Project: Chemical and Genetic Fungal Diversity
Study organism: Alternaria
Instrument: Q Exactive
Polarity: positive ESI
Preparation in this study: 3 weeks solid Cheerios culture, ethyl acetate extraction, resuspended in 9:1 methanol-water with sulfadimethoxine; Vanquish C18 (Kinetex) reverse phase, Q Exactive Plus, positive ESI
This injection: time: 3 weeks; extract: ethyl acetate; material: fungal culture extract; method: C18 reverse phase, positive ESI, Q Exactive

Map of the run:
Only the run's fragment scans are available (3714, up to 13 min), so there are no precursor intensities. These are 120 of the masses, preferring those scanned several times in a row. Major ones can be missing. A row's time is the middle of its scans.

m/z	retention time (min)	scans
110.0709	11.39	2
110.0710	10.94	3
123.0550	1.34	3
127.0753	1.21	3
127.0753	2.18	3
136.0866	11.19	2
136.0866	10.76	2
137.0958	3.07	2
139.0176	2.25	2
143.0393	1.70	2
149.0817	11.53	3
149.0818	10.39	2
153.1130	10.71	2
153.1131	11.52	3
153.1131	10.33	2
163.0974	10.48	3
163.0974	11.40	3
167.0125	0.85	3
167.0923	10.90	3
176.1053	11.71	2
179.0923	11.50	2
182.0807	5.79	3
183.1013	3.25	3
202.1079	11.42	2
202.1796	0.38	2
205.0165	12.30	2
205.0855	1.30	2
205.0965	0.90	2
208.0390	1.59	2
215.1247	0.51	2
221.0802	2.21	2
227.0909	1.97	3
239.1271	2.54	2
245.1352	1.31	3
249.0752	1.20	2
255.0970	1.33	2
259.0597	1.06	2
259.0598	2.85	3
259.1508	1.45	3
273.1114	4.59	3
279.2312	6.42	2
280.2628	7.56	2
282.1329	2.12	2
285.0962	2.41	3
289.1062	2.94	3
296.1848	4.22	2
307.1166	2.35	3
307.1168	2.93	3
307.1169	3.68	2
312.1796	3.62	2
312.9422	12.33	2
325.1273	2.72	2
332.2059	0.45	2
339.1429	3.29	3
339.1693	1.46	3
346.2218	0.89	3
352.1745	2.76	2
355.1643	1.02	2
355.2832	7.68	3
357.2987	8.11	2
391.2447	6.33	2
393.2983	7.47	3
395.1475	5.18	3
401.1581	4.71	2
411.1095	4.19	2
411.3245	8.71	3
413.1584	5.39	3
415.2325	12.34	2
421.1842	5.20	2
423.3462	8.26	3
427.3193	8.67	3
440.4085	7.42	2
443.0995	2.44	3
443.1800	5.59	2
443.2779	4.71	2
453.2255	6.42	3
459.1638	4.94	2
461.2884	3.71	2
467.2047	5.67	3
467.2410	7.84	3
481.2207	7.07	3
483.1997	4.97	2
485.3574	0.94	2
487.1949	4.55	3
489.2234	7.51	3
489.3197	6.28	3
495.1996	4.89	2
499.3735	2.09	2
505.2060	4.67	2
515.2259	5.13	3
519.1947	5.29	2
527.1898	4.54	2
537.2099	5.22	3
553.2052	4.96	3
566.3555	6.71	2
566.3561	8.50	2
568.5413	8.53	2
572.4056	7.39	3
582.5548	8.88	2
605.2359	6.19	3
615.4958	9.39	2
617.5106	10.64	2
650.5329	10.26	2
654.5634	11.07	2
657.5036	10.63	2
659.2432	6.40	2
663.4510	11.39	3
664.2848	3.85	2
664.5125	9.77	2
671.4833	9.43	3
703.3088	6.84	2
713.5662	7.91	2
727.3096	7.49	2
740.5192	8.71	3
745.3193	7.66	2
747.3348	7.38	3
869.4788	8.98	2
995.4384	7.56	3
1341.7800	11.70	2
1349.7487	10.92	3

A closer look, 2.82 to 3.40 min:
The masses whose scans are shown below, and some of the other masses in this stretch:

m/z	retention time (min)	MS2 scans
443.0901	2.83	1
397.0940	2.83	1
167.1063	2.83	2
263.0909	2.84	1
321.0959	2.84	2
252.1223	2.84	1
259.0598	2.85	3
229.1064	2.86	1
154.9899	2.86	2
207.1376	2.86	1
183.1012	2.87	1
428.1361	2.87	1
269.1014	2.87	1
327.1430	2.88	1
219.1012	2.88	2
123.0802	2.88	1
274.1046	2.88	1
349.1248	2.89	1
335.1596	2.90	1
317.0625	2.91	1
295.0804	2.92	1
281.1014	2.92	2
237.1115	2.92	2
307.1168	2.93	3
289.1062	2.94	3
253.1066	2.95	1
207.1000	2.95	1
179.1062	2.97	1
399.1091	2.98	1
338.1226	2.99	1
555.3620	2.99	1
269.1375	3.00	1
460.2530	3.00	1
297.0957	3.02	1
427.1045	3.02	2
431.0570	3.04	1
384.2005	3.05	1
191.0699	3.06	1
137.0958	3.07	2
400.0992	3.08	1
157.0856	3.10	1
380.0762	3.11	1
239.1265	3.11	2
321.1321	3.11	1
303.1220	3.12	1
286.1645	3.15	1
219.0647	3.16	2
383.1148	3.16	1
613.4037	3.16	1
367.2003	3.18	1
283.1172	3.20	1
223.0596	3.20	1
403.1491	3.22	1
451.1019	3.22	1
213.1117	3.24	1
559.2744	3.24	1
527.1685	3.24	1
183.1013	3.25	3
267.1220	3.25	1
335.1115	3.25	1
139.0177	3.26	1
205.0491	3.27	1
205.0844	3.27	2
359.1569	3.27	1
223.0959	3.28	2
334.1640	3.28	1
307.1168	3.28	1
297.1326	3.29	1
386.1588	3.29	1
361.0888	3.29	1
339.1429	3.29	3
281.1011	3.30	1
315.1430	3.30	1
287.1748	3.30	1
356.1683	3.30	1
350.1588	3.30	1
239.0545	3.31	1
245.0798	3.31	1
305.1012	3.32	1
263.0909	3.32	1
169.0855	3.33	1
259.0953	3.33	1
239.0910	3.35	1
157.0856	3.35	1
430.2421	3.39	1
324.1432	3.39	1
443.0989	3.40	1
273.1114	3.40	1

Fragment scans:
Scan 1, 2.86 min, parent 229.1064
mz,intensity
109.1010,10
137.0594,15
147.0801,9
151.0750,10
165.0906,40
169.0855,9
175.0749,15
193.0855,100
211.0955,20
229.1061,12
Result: C11H17O5+; most likely C11H16O5 as [M+H]+. No structure assigned. Confidence 0.94.
Assigned peaks:
109.1010: C8H13+ loss of C3H4O5
137.0594: C8H9O2+ loss of C3H8O3
147.0801: C10H11O+
151.0750: C9H11O2+ loss of C2H6O3
165.0906: C10H13O2+ loss of CH2O2 + H2O
169.0855: C9H13O3+ loss of C2H4O2
175.0749: C11H11O2+ loss of 3 H2O
193.0855: C11H13O3+ loss of 2 H2O
211.0955: C11H15O4+ loss of H2O
229.1061: precursor

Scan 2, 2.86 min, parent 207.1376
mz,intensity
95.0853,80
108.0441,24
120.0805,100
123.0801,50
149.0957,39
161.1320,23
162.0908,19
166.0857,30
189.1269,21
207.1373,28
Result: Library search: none. No confident formula. Precursor loses H2O to 189.1269, CH2O2 to 161.1320. By mass alone: 161.1320 C12H17+, 149.0957 C10H13O+, 123.0801 C8H11O+, 95.0853 C7H11+.

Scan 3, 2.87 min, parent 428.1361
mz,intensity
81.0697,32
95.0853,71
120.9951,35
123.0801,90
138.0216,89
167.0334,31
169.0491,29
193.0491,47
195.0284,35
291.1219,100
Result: C19H26NO8S+; most likely C19H25NO8S as [M+H]+. No structure assigned. Confidence 0.99. Likely class: Macrolides and analogues.
Assigned peaks:
81.0697: C6H9+
95.0853: C7H11+
120.9951: C3H5O3S+
123.0801: C8H11O+
138.0216: C3H8NO3S+
167.0334: C8H7O4+
169.0491: C8H9O4+
193.0491: C10H9O4+
195.0284: C9H7O5+
291.1219: C16H19O5+ loss of C3H7NO3S

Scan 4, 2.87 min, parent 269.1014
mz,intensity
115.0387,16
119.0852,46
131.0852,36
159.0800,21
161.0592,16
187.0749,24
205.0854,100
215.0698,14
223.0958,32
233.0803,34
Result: C13H17O6+; most likely C13H16O6 as [M+H]+. No structure assigned. Confidence 0.96.
Assigned peaks:
115.0387: C5H7O3+ loss of C8H10O3
119.0852: C9H11+ loss of C4H6O6
131.0852: C10H11+ loss of C3H6O6
159.0800: C11H11O+ loss of C2H6O5
161.0592: C10H9O2+ loss of C3H8O4
187.0749: C12H11O2+
205.0854: C12H13O3+ loss of CH2O2 + H2O
215.0698: C13H11O3+ loss of 3 H2O
223.0958: C12H15O4+ loss of CH2O2
233.0803: C13H13O4+ loss of 2 H2O

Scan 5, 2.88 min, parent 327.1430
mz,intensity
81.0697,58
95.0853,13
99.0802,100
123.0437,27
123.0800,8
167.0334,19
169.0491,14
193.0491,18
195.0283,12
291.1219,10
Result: C16H23O7+; most likely C16H22O7 as [M+H]+. No structure assigned. Confidence 1.00.
Assigned peaks:
81.0697: C6H9+
95.0853: C7H11+
99.0802: C6H11O+
123.0437: C7H7O2+
123.0800: C8H11O+
167.0334: C8H7O4+ loss of C8H16O3
169.0491: C8H9O4+ loss of C8H14O3
193.0491: C10H9O4+ loss of C6H14O3
195.0283: C9H7O5+ loss of C7H16O2
291.1219: C16H19O5+ loss of 2 H2O
Possible structures for C16H22O7 [M+H]+ (probability):
CC(O)CCCC(O)CC(=O)c1c(O)cc(O)cc1CC(=O)O (in silico), p=0.11
none of these, p=0.89

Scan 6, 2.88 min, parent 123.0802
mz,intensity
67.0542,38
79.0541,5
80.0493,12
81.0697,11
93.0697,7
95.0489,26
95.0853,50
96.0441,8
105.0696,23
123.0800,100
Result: Composition C8H11O+; not identified further. Confidence 1.00.
Assigned peaks:
67.0542: C5H7+ loss of C3H4O
79.0541: C6H7+ loss of C2H4O
81.0697: C6H9+ loss of C2H2O
93.0697: C7H9+ loss of CH2O
95.0489: C6H7O+ loss of C2H4
95.0853: C7H11+ loss of CO
105.0696: C8H9+ loss of H2O
123.0800: precursor

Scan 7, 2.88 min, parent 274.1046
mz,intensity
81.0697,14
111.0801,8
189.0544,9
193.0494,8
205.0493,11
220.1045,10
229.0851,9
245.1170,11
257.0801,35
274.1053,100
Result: Best ion formula, uncertain: C13H17NNaO4+. A better scan would help confirm this.

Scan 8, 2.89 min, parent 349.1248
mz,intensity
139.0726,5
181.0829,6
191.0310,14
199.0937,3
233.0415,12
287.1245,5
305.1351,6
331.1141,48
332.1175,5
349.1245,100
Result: Elutes with scan 5, and the two masses fit one molecule, C16H22O7, as [M+H]+ there and [M+Na]+ here. That would make the ion C16H22NaO7+.
Assigned peaks:
139.0726: C6H12NaO2+
181.0829: C8H14NaO3+ loss of C8H8O4
191.0310: C8H8NaO4+ loss of C8H14O3
199.0937: C8H16NaO4+ loss of C8H6O3
233.0415: C10H10NaO5+ loss of C6H12O2
287.1245: C15H20NaO4+ loss of CH2O3
305.1351: C15H22NaO5+ loss of CO2
331.1141: C16H20NaO6+ loss of H2O
349.1245: precursor

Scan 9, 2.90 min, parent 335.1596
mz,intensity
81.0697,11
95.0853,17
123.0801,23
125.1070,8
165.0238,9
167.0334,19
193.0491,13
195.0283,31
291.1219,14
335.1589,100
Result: Best ion formula, uncertain: C17H23N2O5+. The call may need more than this one scan. Confidence 0.67.
Assigned peaks:
81.0697: C6H9+
95.0853: C7H11+
123.0801: C8H11O+
125.1070: C7H13N2+
167.0334: C8H7O4+ loss of C9H16N2O
193.0491: C10H9O4+ loss of C7H14N2O
195.0283: C9H7O5+ loss of C8H16N2
291.1219: C16H19O5+ loss of CH4N2
335.1589: precursor
Possible structures for C17H22N2O5 [M+H]+ (probability):
COC(=O)C(Cc1ccccc1)NC(=O)N1CCCC1C(=O)OC, p=0.20
none of these, p=0.80

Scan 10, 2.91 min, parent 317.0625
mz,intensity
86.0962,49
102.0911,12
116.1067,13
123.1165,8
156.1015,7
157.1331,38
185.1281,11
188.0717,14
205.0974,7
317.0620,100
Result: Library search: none. No confident formula. By mass alone: 156.1015 C8H14NO2+, 116.1067 C6H14NO+, 102.0911 C5H12NO+, 86.0962 C5H12N+. Possible markers: 86.0962 (leucine or isoleucine immonium).

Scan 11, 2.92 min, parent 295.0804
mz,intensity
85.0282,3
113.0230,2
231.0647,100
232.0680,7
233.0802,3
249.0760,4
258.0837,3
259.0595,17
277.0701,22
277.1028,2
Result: Best ion formula, uncertain: C14H15O7+. Confidence 0.69.
Assigned peaks:
231.0647: C13H11O4+ loss of CH2O2 + H2O
259.0595: C14H11O5+ loss of 2 H2O
277.0701: C14H13O6+ loss of H2O

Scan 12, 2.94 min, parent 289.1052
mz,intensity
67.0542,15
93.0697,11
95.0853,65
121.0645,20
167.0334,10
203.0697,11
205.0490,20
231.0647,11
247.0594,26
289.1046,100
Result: Best ion formula, uncertain: C16H17O5+. A better scan would help confirm this. Confidence 0.77.
Assigned peaks:
67.0542: C5H7+
93.0697: C7H9+ loss of C9H8O5
95.0853: C7H11+ loss of C9H6O5
121.0645: C8H9O+ loss of C8H8O4
167.0334: C8H7O4+ loss of C8H10O
203.0697: C12H11O3+ loss of C4H6O2
205.0490: C11H9O4+ loss of C5H8O
231.0647: C13H11O4+ loss of C3H6O
247.0594: C13H11O5+ loss of C3H6
289.1046: precursor
Possible structures for C16H16O5 [M+H]+ (probability):
Ascomfuran A, COc1cc(O)c2c(c1)COC2c1c(O)cc(C)cc1O, p=0.17
none of these, p=0.83

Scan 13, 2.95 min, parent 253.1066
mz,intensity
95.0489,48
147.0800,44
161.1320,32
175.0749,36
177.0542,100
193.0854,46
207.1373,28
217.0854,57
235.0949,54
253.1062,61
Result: C13H17O5+; most likely C13H16O5 as [M+H]+. No structure assigned. Confidence 0.92.
Assigned peaks:
95.0489: C6H7O+ loss of C7H10O4
147.0800: C10H11O+ loss of C3H6O4
175.0749: C11H11O2+ loss of C2H6O3
177.0542: C10H9O3+ loss of C3H8O2
193.0854: C11H13O3+ loss of C2H4O2
217.0854: C13H13O3+ loss of 2 H2O
235.0949: C13H15O4+ loss of H2O
253.1062: precursor

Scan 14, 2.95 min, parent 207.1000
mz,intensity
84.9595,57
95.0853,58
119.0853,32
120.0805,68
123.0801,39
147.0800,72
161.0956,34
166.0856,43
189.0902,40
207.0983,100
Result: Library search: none. No confident formula. Precursor loses H2O to 189.0902, CH2O2 to 161.0956, C2H4O2 to 147.0800. By mass alone: 123.0801 C8H11O+, 119.0853 C9H11+, 95.0853 C7H11+.

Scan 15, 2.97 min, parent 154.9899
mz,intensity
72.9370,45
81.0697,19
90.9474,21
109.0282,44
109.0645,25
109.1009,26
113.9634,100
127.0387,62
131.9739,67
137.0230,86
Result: Reads as iron adduct ion (FeC4H7N2O+). Confidence 0.93.

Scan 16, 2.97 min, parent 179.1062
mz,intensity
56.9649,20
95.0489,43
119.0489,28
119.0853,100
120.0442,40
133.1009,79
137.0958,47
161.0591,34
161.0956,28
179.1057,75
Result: Composition C11H15O2+; not identified further. Confidence 1.00.
Assigned peaks:
95.0489: C6H7O+ loss of C5H8O
119.0489: C8H7O+ loss of C3H8O
119.0853: C9H11+ loss of C2H4O2
133.1009: C10H13+ loss of CH2O2
137.0958: C9H13O+ loss of C2H2O
161.0956: C11H13O+ loss of H2O
179.1057: precursor

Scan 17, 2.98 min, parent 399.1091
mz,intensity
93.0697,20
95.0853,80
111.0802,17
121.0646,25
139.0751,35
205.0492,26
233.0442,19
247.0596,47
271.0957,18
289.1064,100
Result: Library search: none. Candidate ion formulas, none certain: C20H20N2O5P+, score 0.66. If right, neutral C20H19N2O5P, [M+H]+. Under C20H20N2O5P+: assigned product ions: 139.0751 C8H11O2+, 121.0646 C8H9O+, 111.0802 C7H11O+, 95.0853 C7H11+, 93.0697 C7H9+.

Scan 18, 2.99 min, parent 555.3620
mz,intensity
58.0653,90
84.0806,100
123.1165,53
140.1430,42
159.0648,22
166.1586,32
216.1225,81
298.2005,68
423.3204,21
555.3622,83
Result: C29H51N2O8+; most likely C29H50N2O8 as [M+H]+. No structure assigned. Confidence 0.90.
Assigned peaks:
58.0653: C3H8N+
84.0806: C5H10N+
123.1165: C9H15+
140.1430: C9H18N+
159.0648: C7H11O4+
166.1586: C11H20N+
216.1225: C10H18NO4+
298.2005: C16H28NO4+
423.3204: C24H43N2O4+ loss of C5H8O4
555.3622: precursor

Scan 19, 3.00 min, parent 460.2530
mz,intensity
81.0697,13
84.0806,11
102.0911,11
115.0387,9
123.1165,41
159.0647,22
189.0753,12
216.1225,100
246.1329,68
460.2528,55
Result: Best ion formula, uncertain: C22H38NO9+. Confidence 0.87.
Assigned peaks:
81.0697: C6H9+
84.0806: C5H10N+
102.0911: C5H12NO+
115.0387: C5H7O3+
123.1165: C9H15+
159.0647: C7H11O4+
189.0753: C8H13O5+
216.1225: C10H18NO4+
246.1329: C11H20NO5+
460.2528: precursor

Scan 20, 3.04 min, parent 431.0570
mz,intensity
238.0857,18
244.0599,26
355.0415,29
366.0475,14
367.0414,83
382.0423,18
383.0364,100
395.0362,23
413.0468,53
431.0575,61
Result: Formula C14H10ClF3N8O3 ([M+H]+), rings plus double bonds: 12. No structure assigned.
Assigned peaks:
244.0599: C8H11ClN5O2+ loss of C6F3N3O
355.0415: C12H7ClF3N8+ loss of C2H4O3
367.0414: C13H7ClF3N8+ loss of CH2O2 + H2O
383.0364: C13H7ClF3N8O+ loss of CH4O2
395.0362: C14H7ClF3N8O+ loss of 2 H2O
413.0468: C14H9ClF3N8O2+ loss of H2O
431.0575: precursor

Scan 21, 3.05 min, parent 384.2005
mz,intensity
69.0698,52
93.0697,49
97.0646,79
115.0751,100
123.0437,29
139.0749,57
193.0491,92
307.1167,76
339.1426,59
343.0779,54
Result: Composition C19H30NO7+; not identified further. Confidence 0.99.
Assigned peaks:
69.0698: C5H9+
93.0697: C7H9+
97.0646: C6H9O+
115.0751: C6H11O2+
123.0437: C7H7O2+
139.0749: C8H11O2+
193.0491: C10H9O4+ loss of C9H21NO3
307.1167: C16H19O6+
339.1426: C17H23O7+ loss of C2H7N

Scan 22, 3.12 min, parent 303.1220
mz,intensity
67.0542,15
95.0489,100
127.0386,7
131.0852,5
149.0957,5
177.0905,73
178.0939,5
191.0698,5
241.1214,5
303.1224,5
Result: Composition C17H19O5+; not identified further. Confidence 1.00.
Assigned peaks:
67.0542: C5H7+
95.0489: C6H7O+
127.0386: C6H7O3+ loss of C11H12O2
131.0852: C10H11+ loss of C7H8O5
149.0957: C10H13O+ loss of C7H6O4
177.0905: C11H13O2+ loss of C6H6O3
191.0698: C11H11O3+ loss of C6H8O2
241.1214: C16H17O2+ loss of CH2O3
303.1224: precursor

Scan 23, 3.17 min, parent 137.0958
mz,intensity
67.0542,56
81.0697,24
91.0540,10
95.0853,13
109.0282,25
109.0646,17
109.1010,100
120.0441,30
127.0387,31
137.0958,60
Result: Composition C9H13O+; not identified further. Possibly formed in the source. Confidence 1.00.
Assigned peaks:
67.0542: C5H7+ loss of C4H6O
81.0697: C6H9+ loss of C3H4O
91.0540: C7H7+ loss of C2H6O
95.0853: C7H11+ loss of C2H2O
109.0646: C7H9O+ loss of C2H4
109.1010: C8H13+ loss of CO
137.0958: precursor

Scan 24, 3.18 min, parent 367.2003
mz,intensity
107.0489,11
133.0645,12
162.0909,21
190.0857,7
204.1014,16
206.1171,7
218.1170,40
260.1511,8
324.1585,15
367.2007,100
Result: C22H27N2O3+; most likely C22H26N2O3 as [M+H]+. No structure assigned. Confidence 0.93.
Assigned peaks:
107.0489: C7H7O+
133.0645: C9H9O+
162.0909: C10H12NO+
190.0857: C11H12NO2+ loss of C11H15NO
204.1014: C12H14NO2+ loss of C10H13NO
206.1171: C12H16NO2+ loss of C10H11NO
218.1170: C13H16NO2+ loss of C9H11NO
260.1511: C15H20N2O2+•
324.1585: C20H22NO3+ loss of C2H5N
367.2007: precursor

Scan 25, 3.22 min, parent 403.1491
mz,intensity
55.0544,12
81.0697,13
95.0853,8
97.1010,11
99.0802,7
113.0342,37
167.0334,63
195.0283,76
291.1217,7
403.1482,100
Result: C20H23N2O7+; most likely C20H22N2O7 as [M+H]+. No structure assigned. Confidence 0.93.
Assigned peaks:
55.0544: C4H7+
81.0697: C6H9+
95.0853: C7H11+
97.1010: C7H13+
99.0802: C6H11O+
113.0342: C4H5N2O2+
167.0334: C8H7O4+
195.0283: C9H7O5+
291.1217: C16H19O5+ loss of C4H4N2O2
403.1482: precursor

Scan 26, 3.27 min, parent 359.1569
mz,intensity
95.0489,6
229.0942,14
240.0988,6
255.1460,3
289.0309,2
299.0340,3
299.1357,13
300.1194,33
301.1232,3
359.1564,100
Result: C17H24N2NaO5+; most likely C17H24N2O5 as [M+Na]+. No structure assigned. Confidence 0.75.
Assigned peaks:
95.0489: C6H7O+
229.0942: C11H14N2NaO2+ loss of C6H10O3
240.0988: C13H15NNaO2+ loss of C4H9NO3
255.1460: C14H20N2NaO+ loss of C3H4O4
299.1357: C15H20N2NaO3+ loss of C2H4O2
300.1194: C15H19NNaO4+ loss of C2H5NO
359.1564: precursor

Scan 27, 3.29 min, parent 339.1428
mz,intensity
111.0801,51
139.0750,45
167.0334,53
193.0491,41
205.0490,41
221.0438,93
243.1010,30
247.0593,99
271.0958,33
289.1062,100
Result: C17H23O7+; most likely C17H22O7 as [M+H]+. No structure assigned. Confidence 0.99.
Assigned peaks:
111.0801: C7H11O+
139.0750: C8H11O2+
167.0334: C8H7O4+ loss of C9H16O3
193.0491: C10H9O4+ loss of C7H14O3
205.0490: C11H9O4+ loss of C6H14O3
221.0438: C11H9O5+ loss of C6H14O2
243.1010: C15H15O3+
271.0958: C16H15O4+
289.1062: C16H17O5+

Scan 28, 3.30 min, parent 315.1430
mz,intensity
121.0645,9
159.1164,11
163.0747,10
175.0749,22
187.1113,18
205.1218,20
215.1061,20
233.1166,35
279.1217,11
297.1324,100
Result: C15H23O7+; most likely C15H22O7 as [M+H]+. No structure assigned. Confidence 0.96.
Assigned peaks:
121.0645: C8H9O+ loss of C7H14O6
159.1164: C12H15+ loss of C3H8O7
163.0747: C10H11O2+ loss of C5H12O5
187.1113: C13H15O+
205.1218: C13H17O2+ loss of C2H6O5
215.1061: C14H15O2+
233.1166: C14H17O3+
279.1217: C15H19O5+ loss of 2 H2O
297.1324: C15H21O6+ loss of H2O

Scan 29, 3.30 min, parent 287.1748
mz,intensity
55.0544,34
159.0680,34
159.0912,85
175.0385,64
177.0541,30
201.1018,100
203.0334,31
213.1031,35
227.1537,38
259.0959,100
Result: Best ion formula, uncertain: C17H23N2O2+. Confidence 0.60.
Assigned peaks:
55.0544: C4H7+
159.0680: C10H9NO+•
159.0912: C10H11N2+ loss of C7H12O2
201.1018: C12H13N2O+ loss of C5H10O
227.1537: C15H19N2+ loss of C2H4O2

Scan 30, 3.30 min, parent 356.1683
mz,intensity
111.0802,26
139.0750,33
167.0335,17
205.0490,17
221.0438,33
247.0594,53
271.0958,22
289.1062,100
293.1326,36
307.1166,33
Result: Comes out with scan 27, and the two masses fit one molecule, C17H22O7, as [M+H]+ there and [M+NH4]+ here. The ion is then C17H26NO7+.
Assigned peaks:
111.0802: C7H11O+
139.0750: C8H11O2+
167.0335: C8H7O4+ loss of C9H19NO3
271.0958: C16H15O4+
289.1062: C16H17O5+
307.1166: C16H19O6+

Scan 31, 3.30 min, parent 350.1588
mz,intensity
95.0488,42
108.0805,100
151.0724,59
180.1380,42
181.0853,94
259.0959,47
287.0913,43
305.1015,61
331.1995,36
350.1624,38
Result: Composition C18H24NO6+; not identified further. Confidence 0.98.
Assigned peaks:
95.0488: C6H7O+
180.1380: C11H18NO+ loss of C7H6O5
181.0853: C10H13O3+ loss of C8H11NO3
259.0959: C15H15O4+ loss of C3H9NO2
287.0913: C16H15O5+
305.1015: C16H17O6+ loss of C2H7N
350.1624: precursor

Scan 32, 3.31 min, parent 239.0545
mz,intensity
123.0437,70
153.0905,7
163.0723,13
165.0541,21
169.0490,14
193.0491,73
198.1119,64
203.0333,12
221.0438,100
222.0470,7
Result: C11H11O6+; most likely C11H10O6 as [M+H]+. No structure assigned. Confidence 0.94.
Assigned peaks:
123.0437: C7H7O2+ loss of C4H4O4
165.0541: C9H9O3+ loss of C2H2O3
169.0490: C8H9O4+ loss of C3H2O2
193.0491: C10H9O4+ loss of CH2O2
203.0333: C11H7O4+ loss of 2 H2O
221.0438: C11H9O5+ loss of H2O

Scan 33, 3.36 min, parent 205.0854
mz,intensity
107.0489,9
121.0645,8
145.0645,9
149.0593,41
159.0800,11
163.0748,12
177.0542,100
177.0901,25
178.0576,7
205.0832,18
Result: Composition C12H13O3+; not identified further. Confidence 1.00.
Assigned peaks:
107.0489: C7H7O+ loss of C5H6O2
121.0645: C8H9O+ loss of C4H4O2
145.0645: C10H9O+ loss of C2H4O2
149.0593: C9H9O2+ loss of C3H4O
159.0800: C11H11O+ loss of CH2O2
163.0748: C10H11O2+ loss of C2H2O
177.0542: C10H9O3+ loss of C2H4
177.0901: C11H13O2+ loss of CO
205.0832: precursor

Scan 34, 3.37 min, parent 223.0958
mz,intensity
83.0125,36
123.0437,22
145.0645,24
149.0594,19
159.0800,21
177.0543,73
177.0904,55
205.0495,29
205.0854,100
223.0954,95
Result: C12H15O4+; most likely C12H14O4 as [M+H]+. No structure assigned. Confidence 0.91.
Assigned peaks:
83.0125: C4H3O2+ loss of C8H12O2
123.0437: C7H7O2+ loss of C5H8O2
145.0645: C10H9O+ loss of C2H6O3
149.0594: C9H9O2+ loss of C3H6O2
159.0800: C11H11O+ loss of CH2O2 + H2O
177.0543: C10H9O3+ loss of C2H6O
177.0904: C11H13O2+ loss of CH2O2
205.0854: C12H13O3+ loss of H2O
223.0954: precursor

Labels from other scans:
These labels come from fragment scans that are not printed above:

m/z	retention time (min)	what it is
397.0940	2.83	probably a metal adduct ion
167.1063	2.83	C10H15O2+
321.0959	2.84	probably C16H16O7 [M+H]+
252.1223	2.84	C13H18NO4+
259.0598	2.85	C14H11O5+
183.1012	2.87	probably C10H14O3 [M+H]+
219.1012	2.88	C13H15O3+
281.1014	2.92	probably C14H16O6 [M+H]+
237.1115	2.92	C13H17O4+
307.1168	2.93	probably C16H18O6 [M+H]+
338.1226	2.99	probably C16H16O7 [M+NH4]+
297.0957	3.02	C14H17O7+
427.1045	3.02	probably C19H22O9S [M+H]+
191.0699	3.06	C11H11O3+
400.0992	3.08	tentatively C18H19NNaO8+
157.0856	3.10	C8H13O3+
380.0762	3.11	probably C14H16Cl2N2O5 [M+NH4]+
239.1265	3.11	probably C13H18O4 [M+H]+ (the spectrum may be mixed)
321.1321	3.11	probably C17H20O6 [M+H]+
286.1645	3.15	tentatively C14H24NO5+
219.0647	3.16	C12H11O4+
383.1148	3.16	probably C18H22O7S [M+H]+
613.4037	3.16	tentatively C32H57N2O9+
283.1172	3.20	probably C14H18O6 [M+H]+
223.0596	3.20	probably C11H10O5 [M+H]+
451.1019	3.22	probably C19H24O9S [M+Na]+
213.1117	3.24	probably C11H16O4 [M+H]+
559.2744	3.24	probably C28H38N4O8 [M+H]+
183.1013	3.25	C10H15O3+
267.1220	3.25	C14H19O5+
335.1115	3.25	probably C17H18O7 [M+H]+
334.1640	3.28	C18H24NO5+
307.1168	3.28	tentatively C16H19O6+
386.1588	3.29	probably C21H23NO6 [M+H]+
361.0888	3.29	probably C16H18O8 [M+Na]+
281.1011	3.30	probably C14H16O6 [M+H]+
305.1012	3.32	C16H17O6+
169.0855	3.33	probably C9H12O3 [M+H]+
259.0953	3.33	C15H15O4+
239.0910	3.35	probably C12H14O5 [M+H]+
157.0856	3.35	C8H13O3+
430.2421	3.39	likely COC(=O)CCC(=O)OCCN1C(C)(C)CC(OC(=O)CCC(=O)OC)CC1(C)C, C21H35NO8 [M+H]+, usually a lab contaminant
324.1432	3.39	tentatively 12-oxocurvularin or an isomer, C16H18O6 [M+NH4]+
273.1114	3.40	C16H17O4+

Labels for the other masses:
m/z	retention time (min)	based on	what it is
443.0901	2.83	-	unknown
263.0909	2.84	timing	probably [M+H-H2O]+ of the molecule that gives 281.1014 (C14H16O6)
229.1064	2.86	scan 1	probably C11H16O5 [M+H]+
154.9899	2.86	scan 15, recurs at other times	probably an iron adduct ion (perhaps background, or a peak's tail)
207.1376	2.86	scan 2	unknown
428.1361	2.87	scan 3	probably C19H25NO8S [M+H]+
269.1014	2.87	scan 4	probably C13H16O6 [M+H]+
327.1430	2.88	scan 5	probably C16H22O7 [M+H]+
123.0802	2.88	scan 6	C8H11O+
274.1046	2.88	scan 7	tentatively C13H17NNaO4+
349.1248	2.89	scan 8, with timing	probably [M+Na]+ of the molecule that gives 327.1430 (C16H22O7)
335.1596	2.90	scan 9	tentatively C17H23N2O5+
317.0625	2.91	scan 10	unknown
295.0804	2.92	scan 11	tentatively C14H15O7+
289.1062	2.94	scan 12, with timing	probably [M+H-H2O]+ of the molecule that gives 307.1168 (C16H18O6)
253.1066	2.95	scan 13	probably C13H16O5 [M+H]+
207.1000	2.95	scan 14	unknown
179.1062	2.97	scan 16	C11H15O2+
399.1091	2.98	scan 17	unknown
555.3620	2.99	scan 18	probably C29H50N2O8 [M+H]+
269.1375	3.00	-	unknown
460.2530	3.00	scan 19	tentatively C22H38NO9+
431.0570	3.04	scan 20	probably C14H10ClF3N8O3 [M+H]+
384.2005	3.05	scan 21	C19H30NO7+
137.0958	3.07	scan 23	C9H13O+
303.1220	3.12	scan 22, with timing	probably [M+H-H2O]+ of the molecule that gives 321.1321 (C17H20O6)
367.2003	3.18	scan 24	probably C22H26N2O3 [M+H]+
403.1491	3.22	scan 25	probably C20H22N2O7 [M+H]+
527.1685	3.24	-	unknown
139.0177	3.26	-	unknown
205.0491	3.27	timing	probably [M+H-H2O]+ of the molecule that gives 223.0596 (C11H10O5)
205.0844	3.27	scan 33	C12H13O3+
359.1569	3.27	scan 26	probably C17H24N2O5 [M+Na]+
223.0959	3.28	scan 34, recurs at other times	probably C12H14O4 [M+H]+ (perhaps background, or a peak's tail)
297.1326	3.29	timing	probably [M+H-H2O]+ of the molecule that gives 315.1430 (C15H22O7)
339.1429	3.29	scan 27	probably C17H22O7 [M+H]+
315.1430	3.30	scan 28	probably C15H22O7 [M+H]+
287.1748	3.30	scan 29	tentatively C17H23N2O2+
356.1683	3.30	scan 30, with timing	probably [M+NH4]+ of the molecule that gives 339.1429 (C17H22O7)
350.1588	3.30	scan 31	C18H24NO6+
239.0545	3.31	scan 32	probably C11H10O6 [M+H]+
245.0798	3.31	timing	probably [M+H-2H2O]+ of the molecule that gives 281.1011 (C14H16O6)
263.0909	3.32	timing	probably [M+H-H2O]+ of the molecule that gives 281.1011 (C14H16O6)
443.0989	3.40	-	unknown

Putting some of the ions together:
- At 2.88 min, 2 masses probably come from one molecule, C16H22O7: 327.1430 [M+H]+ and 349.1248 [M+Na]+.
- At 2.92 min, 2 masses probably come from one molecule, C14H16O6: 281.1014 [M+H]+ and 263.0909 [M+H-H2O]+.
- At 2.93 min, 2 masses probably come from one molecule, C16H18O6: 307.1168 [M+H]+ and 289.1062 [M+H-H2O]+.
- At 3.11 min, 2 masses probably come from one molecule, C17H20O6: 321.1321 [M+H]+ and 303.1220 [M+H-H2O]+.
- At 3.20 min, 2 masses probably come from one molecule, C11H10O5: 223.0596 [M+H]+ and 205.0491 [M+H-H2O]+.
- At 3.29 min, 2 masses probably come from one molecule, C17H22O7: 339.1429 [M+H]+ and 356.1683 [M+NH4]+.
- At 3.30 min, 3 masses probably come from one molecule, C14H16O6: 281.1011 [M+H]+, 263.0909 [M+H-H2O]+ and 245.0798 [M+H-2H2O]+.
- At 3.30 min, 2 masses probably come from one molecule, C15H22O7: 315.1430 [M+H]+ and 297.1326 [M+H-H2O]+.